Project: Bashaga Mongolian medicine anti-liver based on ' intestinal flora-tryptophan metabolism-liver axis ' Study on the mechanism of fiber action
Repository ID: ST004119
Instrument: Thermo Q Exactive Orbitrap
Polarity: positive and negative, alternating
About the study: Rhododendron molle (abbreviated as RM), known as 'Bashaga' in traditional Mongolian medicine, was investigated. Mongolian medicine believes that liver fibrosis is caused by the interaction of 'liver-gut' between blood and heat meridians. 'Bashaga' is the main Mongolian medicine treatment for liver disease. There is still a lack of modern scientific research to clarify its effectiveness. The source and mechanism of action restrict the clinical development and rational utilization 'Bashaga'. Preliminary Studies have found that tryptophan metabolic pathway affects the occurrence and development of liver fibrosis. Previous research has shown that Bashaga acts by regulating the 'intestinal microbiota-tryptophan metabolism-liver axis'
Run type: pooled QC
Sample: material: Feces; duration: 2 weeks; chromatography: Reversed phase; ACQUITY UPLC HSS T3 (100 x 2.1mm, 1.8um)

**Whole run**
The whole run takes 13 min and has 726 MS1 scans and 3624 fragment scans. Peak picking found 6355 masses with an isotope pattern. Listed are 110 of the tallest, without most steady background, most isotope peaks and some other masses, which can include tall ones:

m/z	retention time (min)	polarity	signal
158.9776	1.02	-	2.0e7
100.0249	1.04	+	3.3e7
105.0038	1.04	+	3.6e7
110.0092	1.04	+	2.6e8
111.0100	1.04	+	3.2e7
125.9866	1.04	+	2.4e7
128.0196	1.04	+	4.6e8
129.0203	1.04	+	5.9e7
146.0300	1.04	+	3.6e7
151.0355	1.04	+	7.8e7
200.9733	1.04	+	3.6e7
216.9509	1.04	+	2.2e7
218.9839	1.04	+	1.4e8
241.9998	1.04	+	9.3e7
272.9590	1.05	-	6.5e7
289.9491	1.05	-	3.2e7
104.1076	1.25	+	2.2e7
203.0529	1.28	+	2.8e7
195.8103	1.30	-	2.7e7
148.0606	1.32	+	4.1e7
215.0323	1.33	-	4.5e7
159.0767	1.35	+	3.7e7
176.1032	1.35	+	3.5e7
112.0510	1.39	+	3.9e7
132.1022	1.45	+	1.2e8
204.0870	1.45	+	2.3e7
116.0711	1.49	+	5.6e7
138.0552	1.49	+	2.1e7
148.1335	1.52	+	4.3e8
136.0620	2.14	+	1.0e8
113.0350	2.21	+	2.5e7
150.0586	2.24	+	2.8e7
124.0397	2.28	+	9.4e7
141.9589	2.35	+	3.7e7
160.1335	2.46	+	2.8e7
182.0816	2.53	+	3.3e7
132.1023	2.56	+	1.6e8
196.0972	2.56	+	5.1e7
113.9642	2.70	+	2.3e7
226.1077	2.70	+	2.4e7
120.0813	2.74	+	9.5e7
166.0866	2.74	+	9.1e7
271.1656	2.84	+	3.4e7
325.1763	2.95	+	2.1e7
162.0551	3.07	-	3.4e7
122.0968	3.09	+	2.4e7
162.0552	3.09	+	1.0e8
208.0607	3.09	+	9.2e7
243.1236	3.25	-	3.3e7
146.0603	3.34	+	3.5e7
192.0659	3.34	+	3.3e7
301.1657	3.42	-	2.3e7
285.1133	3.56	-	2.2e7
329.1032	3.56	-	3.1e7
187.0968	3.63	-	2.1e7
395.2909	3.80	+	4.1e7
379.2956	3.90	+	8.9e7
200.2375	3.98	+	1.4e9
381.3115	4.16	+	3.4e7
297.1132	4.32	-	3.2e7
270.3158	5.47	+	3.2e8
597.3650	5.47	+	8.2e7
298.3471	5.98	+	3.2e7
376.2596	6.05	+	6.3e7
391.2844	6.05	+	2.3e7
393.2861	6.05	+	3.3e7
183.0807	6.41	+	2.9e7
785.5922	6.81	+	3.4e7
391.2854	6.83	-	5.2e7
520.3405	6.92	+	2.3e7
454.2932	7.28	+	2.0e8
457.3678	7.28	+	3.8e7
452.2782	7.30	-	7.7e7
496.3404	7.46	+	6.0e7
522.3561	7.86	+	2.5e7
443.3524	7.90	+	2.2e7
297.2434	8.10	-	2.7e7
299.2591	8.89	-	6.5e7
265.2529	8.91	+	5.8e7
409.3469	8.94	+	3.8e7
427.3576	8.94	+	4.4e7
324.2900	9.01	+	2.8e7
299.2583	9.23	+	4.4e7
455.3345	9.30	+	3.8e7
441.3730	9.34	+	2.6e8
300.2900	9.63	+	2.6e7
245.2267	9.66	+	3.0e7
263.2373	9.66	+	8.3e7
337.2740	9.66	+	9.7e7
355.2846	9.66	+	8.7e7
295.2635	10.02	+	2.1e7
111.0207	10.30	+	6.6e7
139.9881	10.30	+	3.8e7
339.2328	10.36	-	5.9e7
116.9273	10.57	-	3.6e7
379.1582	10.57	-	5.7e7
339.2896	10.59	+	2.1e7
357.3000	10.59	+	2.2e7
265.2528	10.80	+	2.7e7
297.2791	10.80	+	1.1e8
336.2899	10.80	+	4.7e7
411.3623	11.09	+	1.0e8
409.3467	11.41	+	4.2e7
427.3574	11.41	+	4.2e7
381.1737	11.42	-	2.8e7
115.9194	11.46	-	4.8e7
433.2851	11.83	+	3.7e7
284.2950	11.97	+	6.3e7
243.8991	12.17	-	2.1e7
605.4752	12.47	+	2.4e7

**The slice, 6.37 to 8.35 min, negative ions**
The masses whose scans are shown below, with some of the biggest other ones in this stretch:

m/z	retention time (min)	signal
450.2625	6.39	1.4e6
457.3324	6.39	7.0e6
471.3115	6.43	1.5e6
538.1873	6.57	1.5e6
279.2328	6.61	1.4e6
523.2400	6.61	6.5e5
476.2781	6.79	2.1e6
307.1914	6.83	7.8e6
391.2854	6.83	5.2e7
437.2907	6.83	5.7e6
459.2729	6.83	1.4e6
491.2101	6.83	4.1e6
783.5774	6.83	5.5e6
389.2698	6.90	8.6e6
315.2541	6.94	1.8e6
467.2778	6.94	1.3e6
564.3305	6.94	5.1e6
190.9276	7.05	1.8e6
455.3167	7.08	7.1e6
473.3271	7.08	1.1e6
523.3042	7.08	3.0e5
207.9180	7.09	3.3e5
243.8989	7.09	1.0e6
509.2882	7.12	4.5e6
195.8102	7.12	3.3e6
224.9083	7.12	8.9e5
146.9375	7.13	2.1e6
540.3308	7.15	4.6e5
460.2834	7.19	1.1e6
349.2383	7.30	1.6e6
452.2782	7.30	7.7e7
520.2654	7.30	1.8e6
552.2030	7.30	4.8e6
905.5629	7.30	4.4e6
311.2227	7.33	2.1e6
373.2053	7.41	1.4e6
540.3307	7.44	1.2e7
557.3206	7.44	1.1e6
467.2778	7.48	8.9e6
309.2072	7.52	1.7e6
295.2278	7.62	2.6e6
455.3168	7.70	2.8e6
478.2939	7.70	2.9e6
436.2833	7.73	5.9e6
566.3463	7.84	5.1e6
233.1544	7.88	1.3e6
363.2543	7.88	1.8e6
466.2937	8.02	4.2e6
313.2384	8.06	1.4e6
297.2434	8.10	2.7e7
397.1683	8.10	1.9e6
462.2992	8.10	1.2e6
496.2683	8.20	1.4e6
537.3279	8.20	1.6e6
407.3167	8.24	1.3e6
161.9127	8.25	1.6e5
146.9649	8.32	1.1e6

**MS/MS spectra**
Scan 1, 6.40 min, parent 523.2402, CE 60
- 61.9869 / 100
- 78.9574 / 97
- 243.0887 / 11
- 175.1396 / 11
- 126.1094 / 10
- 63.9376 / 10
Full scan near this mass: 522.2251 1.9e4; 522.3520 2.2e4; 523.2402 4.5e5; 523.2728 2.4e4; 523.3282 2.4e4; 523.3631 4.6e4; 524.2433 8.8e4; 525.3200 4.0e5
Ion formula probably C23H39O13-. Much of the strong signal is not assigned to this ion.

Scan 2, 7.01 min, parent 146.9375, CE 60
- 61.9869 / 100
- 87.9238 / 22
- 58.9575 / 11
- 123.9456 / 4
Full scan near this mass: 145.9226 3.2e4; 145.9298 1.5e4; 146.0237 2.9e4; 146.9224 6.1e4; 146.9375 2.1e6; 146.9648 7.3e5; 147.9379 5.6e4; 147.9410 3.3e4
Likely inorganic or metal-containing ion.

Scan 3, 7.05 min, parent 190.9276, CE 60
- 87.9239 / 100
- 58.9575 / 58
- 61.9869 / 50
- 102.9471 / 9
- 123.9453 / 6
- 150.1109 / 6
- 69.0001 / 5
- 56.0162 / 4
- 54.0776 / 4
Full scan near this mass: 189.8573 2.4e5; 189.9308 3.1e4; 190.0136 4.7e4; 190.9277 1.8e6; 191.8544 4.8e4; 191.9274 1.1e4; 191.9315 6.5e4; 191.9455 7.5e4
Likely inorganic or metal-containing ion.

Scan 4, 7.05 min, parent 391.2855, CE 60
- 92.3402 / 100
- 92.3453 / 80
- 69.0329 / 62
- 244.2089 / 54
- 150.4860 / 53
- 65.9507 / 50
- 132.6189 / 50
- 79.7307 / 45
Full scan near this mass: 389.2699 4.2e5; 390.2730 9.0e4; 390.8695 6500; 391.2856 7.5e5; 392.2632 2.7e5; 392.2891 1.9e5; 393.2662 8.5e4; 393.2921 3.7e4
Ion formula probably C24H39O4-. Much of the strong signal is not assigned to this ion.

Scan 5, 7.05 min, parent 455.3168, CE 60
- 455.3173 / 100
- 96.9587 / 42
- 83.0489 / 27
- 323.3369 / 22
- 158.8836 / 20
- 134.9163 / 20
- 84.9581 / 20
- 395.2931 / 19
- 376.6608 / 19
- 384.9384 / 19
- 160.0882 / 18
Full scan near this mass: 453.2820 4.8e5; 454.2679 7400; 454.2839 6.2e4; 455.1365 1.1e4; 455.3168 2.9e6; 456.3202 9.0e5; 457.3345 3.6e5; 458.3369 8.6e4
Ion formula probably C29H43O4-. This ion alone may not settle the call.

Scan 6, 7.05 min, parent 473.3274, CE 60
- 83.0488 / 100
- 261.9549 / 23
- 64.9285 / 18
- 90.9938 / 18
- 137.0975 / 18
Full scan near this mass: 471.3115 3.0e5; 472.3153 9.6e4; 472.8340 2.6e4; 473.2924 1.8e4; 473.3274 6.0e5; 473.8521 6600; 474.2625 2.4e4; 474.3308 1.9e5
The ion is C29H45O5-.

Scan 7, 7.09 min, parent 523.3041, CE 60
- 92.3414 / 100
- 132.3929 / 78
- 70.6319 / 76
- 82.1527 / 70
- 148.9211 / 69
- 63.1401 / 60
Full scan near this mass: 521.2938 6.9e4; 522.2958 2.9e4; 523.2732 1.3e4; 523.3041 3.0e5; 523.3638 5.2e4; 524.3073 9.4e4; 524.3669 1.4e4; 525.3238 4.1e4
Ion formula probably C25H48O9P-. This scan alone may not settle the call. Much of the strong signal is not assigned to this ion.

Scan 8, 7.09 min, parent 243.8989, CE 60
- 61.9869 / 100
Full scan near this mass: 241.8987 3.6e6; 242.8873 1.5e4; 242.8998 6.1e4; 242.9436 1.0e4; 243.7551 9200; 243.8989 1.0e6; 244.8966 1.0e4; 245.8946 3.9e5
Likely inorganic or metal-containing ion. This scan alone may not settle the call.

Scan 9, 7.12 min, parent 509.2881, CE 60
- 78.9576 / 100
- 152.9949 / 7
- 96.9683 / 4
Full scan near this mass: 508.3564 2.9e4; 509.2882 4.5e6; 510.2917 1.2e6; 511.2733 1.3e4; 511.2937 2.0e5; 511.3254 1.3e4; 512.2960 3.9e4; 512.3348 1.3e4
Ion formula probably C24H46O9P-. This scan alone may not settle the call.

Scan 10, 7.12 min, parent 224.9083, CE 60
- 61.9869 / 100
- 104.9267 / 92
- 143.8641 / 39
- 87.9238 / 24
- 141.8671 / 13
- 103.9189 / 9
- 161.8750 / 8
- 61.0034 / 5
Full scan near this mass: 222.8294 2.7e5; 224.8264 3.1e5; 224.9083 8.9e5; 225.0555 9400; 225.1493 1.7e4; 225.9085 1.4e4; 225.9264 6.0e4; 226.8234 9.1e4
Likely inorganic or metal-containing ion.

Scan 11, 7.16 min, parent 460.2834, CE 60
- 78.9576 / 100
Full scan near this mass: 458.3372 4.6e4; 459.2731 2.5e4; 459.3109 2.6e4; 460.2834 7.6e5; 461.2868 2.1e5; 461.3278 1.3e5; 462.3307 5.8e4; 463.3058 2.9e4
Ion formula probably C23H43NO6P-. This scan alone may not settle the call.

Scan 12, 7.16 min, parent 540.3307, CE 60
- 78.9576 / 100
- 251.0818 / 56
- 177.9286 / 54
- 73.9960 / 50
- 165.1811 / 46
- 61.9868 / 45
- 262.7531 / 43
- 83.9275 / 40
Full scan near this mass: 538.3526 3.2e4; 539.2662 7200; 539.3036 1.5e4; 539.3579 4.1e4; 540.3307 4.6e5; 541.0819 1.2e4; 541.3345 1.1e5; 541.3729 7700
Ion formula probably C25H51NO9P-. This scan alone may not settle the call. Much of the strong signal is not assigned to this ion.

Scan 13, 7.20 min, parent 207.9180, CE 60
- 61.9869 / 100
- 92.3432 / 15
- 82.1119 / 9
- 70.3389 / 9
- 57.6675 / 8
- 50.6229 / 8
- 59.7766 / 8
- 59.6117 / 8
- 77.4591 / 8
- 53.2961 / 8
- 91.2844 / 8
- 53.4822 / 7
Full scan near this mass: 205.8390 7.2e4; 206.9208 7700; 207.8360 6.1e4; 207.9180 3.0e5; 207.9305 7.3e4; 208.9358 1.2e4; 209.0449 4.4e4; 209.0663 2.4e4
Likely inorganic or metal-containing ion. This scan alone may not settle the call.

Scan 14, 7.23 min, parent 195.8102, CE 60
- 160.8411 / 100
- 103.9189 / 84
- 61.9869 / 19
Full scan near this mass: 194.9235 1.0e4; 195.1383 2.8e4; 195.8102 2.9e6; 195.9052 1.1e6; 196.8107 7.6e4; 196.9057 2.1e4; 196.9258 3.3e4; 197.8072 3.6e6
Likely inorganic or metal-containing ion. This scan alone may not settle the call.

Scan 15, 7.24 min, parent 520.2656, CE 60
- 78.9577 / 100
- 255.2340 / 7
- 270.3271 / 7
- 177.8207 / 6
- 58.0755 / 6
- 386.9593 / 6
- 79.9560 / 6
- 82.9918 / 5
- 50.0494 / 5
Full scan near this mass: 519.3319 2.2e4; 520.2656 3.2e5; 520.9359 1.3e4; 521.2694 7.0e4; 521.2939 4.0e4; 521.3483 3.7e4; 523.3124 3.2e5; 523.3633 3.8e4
Ion formula probably C22H44NNaO9P-. This ion alone may not settle the call.

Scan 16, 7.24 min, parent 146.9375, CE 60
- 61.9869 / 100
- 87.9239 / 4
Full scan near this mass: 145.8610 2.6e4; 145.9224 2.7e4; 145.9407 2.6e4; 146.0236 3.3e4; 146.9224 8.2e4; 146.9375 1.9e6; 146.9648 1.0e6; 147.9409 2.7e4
Likely inorganic or metal-containing ion.

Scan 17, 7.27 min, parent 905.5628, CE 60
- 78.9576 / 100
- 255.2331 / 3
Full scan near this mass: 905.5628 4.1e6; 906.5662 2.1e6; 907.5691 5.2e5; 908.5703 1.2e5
The ion is C42H87N2O14P2-. This ion alone may not settle the call.

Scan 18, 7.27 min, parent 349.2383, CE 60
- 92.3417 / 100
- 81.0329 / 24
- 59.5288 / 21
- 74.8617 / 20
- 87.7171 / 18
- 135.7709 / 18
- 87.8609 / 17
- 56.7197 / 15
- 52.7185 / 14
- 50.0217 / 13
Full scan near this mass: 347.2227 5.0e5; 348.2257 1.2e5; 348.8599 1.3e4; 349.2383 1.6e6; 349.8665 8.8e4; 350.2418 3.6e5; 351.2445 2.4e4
The ion is C21H33O4-. This scan alone may not settle the call. Much of the strong signal is not assigned to this ion.

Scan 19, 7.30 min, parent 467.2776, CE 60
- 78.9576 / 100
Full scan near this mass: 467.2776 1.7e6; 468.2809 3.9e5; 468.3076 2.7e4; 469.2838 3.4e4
Ion formula probably C22H44O8P-. This scan alone may not settle the call.

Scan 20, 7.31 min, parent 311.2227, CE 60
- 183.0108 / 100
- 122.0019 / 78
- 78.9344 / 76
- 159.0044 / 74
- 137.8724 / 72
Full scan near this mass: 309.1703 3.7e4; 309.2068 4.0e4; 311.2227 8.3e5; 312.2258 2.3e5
Ion formula probably C18H31O4-. This scan alone may not settle the call. Much of the strong signal is not assigned to this ion.

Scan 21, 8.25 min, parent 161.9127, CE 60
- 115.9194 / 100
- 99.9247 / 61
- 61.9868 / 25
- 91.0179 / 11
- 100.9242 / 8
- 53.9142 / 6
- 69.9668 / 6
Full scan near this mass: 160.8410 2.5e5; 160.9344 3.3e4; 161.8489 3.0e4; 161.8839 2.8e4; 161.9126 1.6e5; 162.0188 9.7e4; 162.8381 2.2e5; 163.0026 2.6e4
Likely inorganic or metal-containing ion. The spectrum may be mixed.

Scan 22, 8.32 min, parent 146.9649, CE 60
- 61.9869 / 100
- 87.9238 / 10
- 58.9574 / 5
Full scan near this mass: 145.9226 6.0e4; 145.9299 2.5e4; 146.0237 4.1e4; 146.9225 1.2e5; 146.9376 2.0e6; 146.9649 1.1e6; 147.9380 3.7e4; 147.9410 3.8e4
Likely inorganic or metal-containing ion. The spectrum may be mixed.

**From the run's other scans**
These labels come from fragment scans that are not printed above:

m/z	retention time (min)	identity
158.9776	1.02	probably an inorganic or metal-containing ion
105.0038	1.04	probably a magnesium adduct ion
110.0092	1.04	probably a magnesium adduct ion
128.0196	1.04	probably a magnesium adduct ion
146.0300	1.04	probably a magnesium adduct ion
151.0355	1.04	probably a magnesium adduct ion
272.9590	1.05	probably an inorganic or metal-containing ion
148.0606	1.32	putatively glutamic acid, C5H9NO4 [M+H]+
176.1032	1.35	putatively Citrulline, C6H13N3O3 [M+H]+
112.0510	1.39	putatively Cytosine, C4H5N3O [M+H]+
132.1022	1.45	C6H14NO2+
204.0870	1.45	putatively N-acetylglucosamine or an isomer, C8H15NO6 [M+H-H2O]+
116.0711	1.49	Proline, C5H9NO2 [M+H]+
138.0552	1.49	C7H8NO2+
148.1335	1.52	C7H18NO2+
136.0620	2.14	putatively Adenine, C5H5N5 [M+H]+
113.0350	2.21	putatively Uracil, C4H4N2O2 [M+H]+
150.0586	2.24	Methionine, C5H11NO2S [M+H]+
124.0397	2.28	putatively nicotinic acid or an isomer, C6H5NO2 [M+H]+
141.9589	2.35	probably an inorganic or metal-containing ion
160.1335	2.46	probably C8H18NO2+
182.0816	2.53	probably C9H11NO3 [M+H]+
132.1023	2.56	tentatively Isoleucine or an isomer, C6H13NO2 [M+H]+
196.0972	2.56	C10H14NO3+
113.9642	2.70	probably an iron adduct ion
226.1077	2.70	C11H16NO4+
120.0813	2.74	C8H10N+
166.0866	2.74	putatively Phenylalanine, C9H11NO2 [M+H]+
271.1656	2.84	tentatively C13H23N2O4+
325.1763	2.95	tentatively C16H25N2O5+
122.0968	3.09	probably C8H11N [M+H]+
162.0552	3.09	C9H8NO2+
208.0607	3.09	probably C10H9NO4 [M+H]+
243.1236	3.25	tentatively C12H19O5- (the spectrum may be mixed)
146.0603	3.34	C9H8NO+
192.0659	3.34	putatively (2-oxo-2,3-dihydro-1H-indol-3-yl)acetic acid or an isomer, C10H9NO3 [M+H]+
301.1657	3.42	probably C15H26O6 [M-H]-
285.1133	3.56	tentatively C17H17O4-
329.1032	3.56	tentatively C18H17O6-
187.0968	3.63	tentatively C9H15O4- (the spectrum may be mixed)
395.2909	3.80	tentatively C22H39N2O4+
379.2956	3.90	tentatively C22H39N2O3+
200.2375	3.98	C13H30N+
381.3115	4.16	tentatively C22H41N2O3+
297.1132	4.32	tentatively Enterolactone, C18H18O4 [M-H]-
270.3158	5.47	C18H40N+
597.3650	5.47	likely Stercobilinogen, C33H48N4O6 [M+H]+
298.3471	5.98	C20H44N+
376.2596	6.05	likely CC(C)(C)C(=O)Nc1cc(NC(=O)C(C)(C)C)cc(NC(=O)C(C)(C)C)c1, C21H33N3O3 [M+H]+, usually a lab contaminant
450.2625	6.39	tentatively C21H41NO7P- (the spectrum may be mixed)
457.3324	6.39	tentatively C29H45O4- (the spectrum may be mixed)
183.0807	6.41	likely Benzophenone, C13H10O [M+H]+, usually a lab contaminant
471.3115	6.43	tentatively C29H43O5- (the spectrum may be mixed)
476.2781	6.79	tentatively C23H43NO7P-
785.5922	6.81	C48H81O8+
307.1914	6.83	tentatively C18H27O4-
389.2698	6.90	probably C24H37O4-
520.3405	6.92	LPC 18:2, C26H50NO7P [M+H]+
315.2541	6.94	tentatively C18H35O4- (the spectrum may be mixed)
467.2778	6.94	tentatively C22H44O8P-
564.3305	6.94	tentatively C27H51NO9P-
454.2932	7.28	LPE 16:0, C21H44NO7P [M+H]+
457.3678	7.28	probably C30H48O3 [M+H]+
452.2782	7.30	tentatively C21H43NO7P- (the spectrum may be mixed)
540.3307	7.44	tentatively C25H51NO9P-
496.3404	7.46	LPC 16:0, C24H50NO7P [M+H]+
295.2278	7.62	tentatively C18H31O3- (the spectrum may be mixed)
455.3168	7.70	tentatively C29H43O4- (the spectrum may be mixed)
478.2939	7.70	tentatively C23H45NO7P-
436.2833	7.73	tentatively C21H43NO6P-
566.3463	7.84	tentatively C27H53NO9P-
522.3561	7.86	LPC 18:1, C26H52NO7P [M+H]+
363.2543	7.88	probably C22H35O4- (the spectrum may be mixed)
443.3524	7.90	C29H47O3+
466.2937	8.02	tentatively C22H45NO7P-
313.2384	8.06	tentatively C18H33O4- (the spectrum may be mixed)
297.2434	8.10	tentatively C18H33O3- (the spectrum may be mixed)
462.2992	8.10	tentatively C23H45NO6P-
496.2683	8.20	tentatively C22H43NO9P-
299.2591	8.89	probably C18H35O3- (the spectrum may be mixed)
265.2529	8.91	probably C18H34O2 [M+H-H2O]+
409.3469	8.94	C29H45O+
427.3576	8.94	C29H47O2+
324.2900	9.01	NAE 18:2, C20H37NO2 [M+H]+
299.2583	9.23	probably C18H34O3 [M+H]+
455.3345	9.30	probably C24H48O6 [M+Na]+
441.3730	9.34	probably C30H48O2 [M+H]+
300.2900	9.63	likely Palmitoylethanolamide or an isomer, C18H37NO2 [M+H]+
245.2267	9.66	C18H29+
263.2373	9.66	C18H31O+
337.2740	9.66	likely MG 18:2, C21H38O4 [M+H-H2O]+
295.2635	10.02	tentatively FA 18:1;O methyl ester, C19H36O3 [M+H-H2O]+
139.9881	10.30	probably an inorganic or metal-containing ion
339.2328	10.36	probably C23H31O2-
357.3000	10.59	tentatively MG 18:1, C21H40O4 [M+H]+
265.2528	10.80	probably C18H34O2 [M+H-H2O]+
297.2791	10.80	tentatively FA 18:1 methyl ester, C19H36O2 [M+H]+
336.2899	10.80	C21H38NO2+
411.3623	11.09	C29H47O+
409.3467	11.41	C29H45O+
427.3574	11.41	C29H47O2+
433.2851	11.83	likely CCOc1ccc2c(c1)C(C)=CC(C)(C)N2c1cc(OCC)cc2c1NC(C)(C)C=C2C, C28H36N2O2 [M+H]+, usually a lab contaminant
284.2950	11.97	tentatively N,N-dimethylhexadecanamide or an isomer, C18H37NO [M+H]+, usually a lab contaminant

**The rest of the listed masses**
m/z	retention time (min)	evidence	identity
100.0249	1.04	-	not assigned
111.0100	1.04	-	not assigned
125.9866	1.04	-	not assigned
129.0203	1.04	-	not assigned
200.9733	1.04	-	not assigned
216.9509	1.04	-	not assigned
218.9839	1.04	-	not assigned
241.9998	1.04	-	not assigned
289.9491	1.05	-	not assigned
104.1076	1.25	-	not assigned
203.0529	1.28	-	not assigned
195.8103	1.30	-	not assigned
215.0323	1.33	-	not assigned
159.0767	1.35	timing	probably [M+H-NH3]+ of the molecule that gives 176.1032 (putatively Citrulline)
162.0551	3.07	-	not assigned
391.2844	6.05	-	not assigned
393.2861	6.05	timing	probably [M+NH4]+ of the molecule that gives 376.2596 (C21H33N3O3), usually a lab contaminant
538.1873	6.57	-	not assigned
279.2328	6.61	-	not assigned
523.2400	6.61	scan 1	tentatively C23H39O13- (the spectrum may be mixed)
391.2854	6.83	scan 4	tentatively C24H39O4- (the spectrum may be mixed), which with 437.2907, 459.2729 and 783.5774 fits [M-H]- of C24H40O4
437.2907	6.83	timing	probably [M+HCOO]- of the molecule that gives 391.2854 (tentatively C24H40O4)
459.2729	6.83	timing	probably [M-H+HCOONa]- of the molecule that gives 391.2854 (tentatively C24H40O4)
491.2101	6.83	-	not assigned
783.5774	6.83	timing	probably [2M-H]- of the molecule that gives 391.2854 (tentatively C24H40O4)
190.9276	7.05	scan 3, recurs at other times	probably an inorganic or metal-containing ion (perhaps background, or a peak's tail)
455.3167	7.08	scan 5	tentatively C29H43O4-
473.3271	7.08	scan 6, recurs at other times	probably C29H45O5- (perhaps background, or a peak's tail)
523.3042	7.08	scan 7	tentatively C25H48O9P- (the spectrum may be mixed)
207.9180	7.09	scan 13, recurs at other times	probably an inorganic or metal-containing ion (perhaps background, or a peak's tail)
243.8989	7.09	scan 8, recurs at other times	probably an inorganic or metal-containing ion (perhaps background, or a peak's tail)
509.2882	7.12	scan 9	tentatively C24H46O9P-
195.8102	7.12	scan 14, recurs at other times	probably an inorganic or metal-containing ion (perhaps background, or a peak's tail)
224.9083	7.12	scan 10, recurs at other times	probably an inorganic or metal-containing ion (perhaps background, or a peak's tail)
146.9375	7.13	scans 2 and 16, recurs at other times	probably an inorganic or metal-containing ion (perhaps background, or a peak's tail)
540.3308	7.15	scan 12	tentatively C25H51NO9P- (the spectrum may be mixed)
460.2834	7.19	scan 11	tentatively C23H43NO6P-
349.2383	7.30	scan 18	probably C21H33O4- (the spectrum may be mixed)
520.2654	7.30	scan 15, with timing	probably [M-H+HCOONa]- of the molecule that gives 452.2782 (tentatively C21H44NO7P)
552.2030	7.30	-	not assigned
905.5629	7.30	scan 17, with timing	probably [2M-H]- of the molecule that gives 452.2782 (tentatively C21H44NO7P)
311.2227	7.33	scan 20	tentatively C18H31O4- (the spectrum may be mixed)
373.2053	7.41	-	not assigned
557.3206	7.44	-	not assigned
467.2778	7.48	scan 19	tentatively C22H44O8P-
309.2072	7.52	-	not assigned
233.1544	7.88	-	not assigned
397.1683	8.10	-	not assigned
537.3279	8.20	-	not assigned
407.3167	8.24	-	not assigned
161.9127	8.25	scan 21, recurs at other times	probably an inorganic or metal-containing ion (perhaps background, or a peak's tail)
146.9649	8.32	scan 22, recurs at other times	probably an inorganic or metal-containing ion (perhaps background, or a peak's tail)
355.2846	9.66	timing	probably [M+H]+ of the molecule that gives 337.2740 (likely MG 18:2)
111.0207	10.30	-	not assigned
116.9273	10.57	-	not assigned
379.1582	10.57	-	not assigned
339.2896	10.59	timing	probably [M+H-H2O]+ of the molecule that gives 357.3000 (tentatively MG 18:1)
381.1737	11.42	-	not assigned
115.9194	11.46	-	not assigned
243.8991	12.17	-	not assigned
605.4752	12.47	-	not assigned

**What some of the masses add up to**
- At 1.35 min, 2 masses probably come from one molecule, putatively Citrulline (C6H13N3O3): 176.1032 [M+H]+ and 159.0767 [M+H-NH3]+.
- At 6.05 min, 2 masses probably come from one molecule, likely CC(C)(C)C(=O)Nc1cc(NC(=O)C(C)(C)C)cc(NC(=O)C(C)(C)C)c1 (C21H33N3O3), usually a lab contaminant: 376.2596 [M+H]+ and 393.2861 [M+NH4]+.
- At 6.83 min, 4 masses probably come from one molecule, C24H40O4: 391.2854 [M-H]-, 437.2907 [M+HCOO]-, 459.2729 [M-H+HCOONa]- and 783.5774 [2M-H]-.
- At 7.30 min, 3 masses probably come from one molecule, C21H44NO7P: 452.2782 [M-H]-, 520.2654 [M-H+HCOONa]- and 905.5629 [2M-H]-.
- At 9.66 min, 2 masses probably come from one molecule, likely MG 18:2 (C21H38O4): 337.2740 [M+H-H2O]+ and 355.2846 [M+H]+.
- At 10.59 min, 2 masses probably come from one molecule, tentatively MG 18:1 (C21H40O4): 357.3000 [M+H]+ and 339.2896 [M+H-H2O]+.